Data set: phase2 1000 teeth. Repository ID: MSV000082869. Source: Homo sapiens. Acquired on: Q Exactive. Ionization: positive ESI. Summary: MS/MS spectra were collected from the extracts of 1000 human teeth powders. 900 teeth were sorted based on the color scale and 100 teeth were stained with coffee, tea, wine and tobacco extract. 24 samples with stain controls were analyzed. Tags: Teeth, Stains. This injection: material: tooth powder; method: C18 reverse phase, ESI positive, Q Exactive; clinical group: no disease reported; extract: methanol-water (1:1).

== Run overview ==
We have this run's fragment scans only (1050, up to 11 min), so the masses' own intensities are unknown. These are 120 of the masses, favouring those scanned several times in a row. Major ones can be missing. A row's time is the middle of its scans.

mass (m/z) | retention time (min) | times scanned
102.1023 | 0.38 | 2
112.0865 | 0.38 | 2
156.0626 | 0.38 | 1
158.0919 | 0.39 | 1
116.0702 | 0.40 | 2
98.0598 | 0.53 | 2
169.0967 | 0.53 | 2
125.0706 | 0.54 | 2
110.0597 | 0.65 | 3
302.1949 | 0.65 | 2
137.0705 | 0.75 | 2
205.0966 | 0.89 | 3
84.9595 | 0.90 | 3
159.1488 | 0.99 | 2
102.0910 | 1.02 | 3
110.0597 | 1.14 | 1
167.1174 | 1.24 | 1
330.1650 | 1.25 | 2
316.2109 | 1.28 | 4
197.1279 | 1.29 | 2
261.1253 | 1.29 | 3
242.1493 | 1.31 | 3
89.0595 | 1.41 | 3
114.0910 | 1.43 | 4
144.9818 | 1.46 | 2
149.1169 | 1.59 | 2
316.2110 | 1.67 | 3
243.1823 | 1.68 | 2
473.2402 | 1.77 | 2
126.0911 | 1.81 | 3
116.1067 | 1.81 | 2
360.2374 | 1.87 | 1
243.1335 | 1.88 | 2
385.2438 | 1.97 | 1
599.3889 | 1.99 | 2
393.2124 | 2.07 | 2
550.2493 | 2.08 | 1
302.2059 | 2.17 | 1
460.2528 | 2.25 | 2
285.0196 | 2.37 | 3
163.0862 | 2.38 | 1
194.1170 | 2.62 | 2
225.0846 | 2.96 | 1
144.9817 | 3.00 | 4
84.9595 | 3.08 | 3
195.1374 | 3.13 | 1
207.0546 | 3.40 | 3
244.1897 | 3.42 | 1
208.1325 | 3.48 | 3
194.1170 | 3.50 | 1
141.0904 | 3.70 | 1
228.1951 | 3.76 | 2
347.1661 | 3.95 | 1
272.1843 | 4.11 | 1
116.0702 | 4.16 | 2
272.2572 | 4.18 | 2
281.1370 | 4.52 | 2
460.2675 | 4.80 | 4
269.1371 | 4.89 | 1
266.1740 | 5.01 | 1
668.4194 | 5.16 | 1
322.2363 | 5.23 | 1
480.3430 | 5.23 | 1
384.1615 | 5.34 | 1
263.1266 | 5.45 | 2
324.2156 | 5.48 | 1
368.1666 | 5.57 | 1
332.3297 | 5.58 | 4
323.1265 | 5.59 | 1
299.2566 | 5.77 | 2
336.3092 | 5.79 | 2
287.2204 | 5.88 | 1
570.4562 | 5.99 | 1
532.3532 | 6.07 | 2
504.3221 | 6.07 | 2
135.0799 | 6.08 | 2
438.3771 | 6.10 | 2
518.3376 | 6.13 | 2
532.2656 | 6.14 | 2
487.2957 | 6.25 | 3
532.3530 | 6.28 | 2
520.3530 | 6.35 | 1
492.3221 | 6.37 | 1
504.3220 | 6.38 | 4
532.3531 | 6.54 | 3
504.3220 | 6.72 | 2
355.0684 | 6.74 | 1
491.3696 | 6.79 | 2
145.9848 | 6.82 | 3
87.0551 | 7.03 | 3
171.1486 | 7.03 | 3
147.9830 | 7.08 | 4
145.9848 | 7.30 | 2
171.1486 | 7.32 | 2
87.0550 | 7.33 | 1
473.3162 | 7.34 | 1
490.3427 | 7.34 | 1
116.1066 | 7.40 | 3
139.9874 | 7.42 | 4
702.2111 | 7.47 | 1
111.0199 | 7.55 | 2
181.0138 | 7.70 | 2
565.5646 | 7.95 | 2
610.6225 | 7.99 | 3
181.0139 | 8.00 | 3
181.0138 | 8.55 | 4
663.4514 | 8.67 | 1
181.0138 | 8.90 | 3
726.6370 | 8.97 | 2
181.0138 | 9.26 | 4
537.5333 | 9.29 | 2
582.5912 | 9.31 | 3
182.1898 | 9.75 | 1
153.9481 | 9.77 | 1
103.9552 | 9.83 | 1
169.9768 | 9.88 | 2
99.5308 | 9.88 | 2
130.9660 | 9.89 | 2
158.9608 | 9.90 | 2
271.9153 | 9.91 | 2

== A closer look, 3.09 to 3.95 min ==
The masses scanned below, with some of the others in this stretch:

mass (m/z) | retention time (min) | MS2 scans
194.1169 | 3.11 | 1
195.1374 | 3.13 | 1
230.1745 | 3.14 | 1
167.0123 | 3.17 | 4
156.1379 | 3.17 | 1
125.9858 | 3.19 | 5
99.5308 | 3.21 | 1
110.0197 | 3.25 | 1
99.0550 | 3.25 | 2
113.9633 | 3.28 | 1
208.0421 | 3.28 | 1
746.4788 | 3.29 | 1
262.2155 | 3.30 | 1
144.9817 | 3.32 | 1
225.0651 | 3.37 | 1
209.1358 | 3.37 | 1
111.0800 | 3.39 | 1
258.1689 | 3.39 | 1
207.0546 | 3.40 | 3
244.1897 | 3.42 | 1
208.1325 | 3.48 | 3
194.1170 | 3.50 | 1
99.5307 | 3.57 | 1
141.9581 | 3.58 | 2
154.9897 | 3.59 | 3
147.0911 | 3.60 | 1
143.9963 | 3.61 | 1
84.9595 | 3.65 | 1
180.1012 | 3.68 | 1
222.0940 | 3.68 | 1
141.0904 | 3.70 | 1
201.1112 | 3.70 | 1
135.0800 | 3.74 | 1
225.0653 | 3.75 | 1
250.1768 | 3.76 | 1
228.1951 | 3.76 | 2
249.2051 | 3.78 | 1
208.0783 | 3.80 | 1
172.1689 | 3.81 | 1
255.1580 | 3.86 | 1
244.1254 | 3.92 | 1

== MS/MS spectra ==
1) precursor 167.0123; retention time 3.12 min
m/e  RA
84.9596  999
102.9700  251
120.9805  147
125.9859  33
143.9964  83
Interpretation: Reads as inorganic or metal-containing ion. Estimated probability 0.80.

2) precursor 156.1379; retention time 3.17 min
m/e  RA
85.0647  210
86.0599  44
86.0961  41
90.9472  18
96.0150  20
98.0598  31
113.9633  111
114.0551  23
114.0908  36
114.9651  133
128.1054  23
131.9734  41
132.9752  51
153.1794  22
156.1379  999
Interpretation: Composition C9H18NO+; not identified further.

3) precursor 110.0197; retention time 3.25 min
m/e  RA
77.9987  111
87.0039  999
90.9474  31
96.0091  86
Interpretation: Reads as inorganic or metal-containing ion. This scan alone may not settle the call. Estimated probability 0.90.

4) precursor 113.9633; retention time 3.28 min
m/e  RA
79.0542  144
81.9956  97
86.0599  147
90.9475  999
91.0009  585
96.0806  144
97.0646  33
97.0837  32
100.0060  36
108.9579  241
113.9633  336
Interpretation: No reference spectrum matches. No confident formula.

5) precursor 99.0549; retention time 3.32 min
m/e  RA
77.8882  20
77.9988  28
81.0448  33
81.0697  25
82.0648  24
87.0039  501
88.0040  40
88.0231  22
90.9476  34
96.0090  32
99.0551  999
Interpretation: Ion formula probably C4H7N2O+.

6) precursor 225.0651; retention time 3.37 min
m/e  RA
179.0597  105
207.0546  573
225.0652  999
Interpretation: Likely phenazine-1-carboxylic acid, O=C(O)c1cccc2nc3ccccc3nc12 (C13H8N2O2, [M+H]+). Estimated probability 0.90. Likely class: Diazanaphthalenes.
Structure candidates for C13H8N2O2 [M+H]+, most likely first: 0.90 phenazine-1-carboxylic acid, O=C(O)c1cccc2nc3ccccc3nc12 | 0.10 something else

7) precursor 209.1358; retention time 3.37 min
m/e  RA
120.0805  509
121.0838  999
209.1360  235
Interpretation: Composition C12H18NO2+; not identified further. What was isolated is the M+1 isotope of that ion.

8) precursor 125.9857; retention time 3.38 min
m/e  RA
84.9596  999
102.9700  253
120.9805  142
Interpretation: Likely calcium adduct ion: CaC3H4NO2+. Estimated probability 0.65.

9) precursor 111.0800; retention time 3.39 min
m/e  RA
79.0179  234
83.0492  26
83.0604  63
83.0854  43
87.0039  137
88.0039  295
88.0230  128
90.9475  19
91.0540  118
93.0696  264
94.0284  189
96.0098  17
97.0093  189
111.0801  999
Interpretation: Ion C7H11O+, likely [M+H]+ of C7H10O; structure open.

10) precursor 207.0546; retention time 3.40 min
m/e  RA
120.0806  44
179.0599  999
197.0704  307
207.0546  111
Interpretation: Elutes with scan 6, and the two masses fit one molecule, C13H8N2O2, as [M+H]+ there and [M+H-H2O]+ here. Likely phenazine-1-carboxylic acid, O=C(O)c1cccc2nc3ccccc3nc12 (C13H8N2O2, [M+H-H2O]+). Estimated probability 0.88.
Structure candidates for C13H8N2O2 [M+H-H2O]+, most likely first: 0.88 phenazine-1-carboxylic acid, O=C(O)c1cccc2nc3ccccc3nc12 | 0.12 something else

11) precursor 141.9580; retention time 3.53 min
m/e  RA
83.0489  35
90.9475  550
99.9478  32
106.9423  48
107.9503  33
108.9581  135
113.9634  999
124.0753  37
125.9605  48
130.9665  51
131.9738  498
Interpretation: Reads as inorganic or metal-containing ion. Estimated probability 0.80.

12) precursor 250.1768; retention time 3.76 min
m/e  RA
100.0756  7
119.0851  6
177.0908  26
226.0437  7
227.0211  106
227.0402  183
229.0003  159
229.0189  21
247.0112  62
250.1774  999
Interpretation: Composition C13H25NNaO2+; not identified further. This ion alone may not settle the call.

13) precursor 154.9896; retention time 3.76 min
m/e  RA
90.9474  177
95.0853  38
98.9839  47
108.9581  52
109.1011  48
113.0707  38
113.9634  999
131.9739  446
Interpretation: Reads as inorganic or metal-containing ion. Estimated probability 0.80.

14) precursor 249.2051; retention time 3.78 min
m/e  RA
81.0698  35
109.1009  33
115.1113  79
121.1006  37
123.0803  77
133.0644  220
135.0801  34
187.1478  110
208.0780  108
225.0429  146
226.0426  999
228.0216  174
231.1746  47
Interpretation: Ion formula probably C13H29O4+. This scan alone may not settle the call. Some main peaks are unassigned, so the spectrum may be mixed.

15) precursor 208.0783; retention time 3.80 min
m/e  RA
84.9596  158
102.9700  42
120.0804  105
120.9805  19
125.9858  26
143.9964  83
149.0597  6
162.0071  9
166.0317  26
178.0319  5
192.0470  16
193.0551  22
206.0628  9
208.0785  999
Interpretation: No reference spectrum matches. No confident formula. Losses from the precursor: C3H6 to 166.0317. By mass alone: 120.0804 C8H10N+.

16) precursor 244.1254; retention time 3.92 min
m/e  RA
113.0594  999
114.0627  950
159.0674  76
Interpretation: Ion formula probably C12H19O5+. What was isolated is the M+1 isotope of that ion. Estimated probability 0.77.

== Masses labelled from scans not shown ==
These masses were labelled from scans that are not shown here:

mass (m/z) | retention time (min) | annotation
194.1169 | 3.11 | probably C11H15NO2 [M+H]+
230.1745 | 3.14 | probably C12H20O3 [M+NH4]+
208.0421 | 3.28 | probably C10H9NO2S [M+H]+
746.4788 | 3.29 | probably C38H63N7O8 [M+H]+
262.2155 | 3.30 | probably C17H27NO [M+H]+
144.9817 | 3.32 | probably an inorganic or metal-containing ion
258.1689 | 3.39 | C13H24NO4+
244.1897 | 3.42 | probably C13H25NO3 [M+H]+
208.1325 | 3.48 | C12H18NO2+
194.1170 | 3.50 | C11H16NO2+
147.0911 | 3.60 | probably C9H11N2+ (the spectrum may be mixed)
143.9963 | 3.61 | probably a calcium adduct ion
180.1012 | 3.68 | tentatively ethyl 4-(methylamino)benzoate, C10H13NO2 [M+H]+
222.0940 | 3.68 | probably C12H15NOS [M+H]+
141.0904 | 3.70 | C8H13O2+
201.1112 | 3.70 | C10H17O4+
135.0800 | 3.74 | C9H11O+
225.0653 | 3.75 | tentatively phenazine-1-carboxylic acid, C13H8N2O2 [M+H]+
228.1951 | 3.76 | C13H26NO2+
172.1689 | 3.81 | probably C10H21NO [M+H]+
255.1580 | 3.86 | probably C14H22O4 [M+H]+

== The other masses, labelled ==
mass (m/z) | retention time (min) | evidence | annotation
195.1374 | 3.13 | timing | probably [M+H-H2O]+ of the molecule that gives 230.1745 (C12H20O3)
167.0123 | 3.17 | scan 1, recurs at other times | probably an inorganic or metal-containing ion (perhaps background, or a peak's tail)
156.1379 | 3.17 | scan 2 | probably C9H18NO+
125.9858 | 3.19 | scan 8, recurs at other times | probably a calcium adduct ion (perhaps background, or a peak's tail)
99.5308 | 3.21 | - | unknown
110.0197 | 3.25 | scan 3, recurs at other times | probably an inorganic or metal-containing ion (perhaps background, or a peak's tail)
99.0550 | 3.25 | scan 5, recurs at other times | tentatively C4H7N2O+ (perhaps background, or a peak's tail)
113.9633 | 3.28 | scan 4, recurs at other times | unknown (perhaps background, or a peak's tail)
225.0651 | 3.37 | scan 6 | likely phenazine-1-carboxylic acid, C13H8N2O2 [M+H]+
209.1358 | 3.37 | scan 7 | perhaps an isotope peak of C12H18NO2+
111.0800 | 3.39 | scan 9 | probably C7H10O [M+H]+
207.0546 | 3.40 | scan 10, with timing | probably [M+H-H2O]+ of the molecule that gives 225.0651 (likely phenazine-1-carboxylic acid)
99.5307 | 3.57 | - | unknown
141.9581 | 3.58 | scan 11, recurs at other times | probably an inorganic or metal-containing ion (perhaps background, or a peak's tail)
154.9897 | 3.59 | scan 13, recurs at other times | probably an inorganic or metal-containing ion (perhaps background, or a peak's tail)
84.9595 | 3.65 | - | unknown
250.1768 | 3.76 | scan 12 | probably C13H25NNaO2+
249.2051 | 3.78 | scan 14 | tentatively C13H29O4+ (the spectrum may be mixed)
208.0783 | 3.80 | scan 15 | unknown
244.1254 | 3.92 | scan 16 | perhaps an isotope peak of C12H19O5+

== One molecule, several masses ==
- At 3.14 min, 2 masses probably come from one molecule, C12H20O3: 230.1745 [M+NH4]+ and 195.1374 [M+H-H2O]+.
- At 3.37 min, 2 masses probably come from one molecule, likely phenazine-1-carboxylic acid (C13H8N2O2): 225.0651 [M+H]+ and 207.0546 [M+H-H2O]+.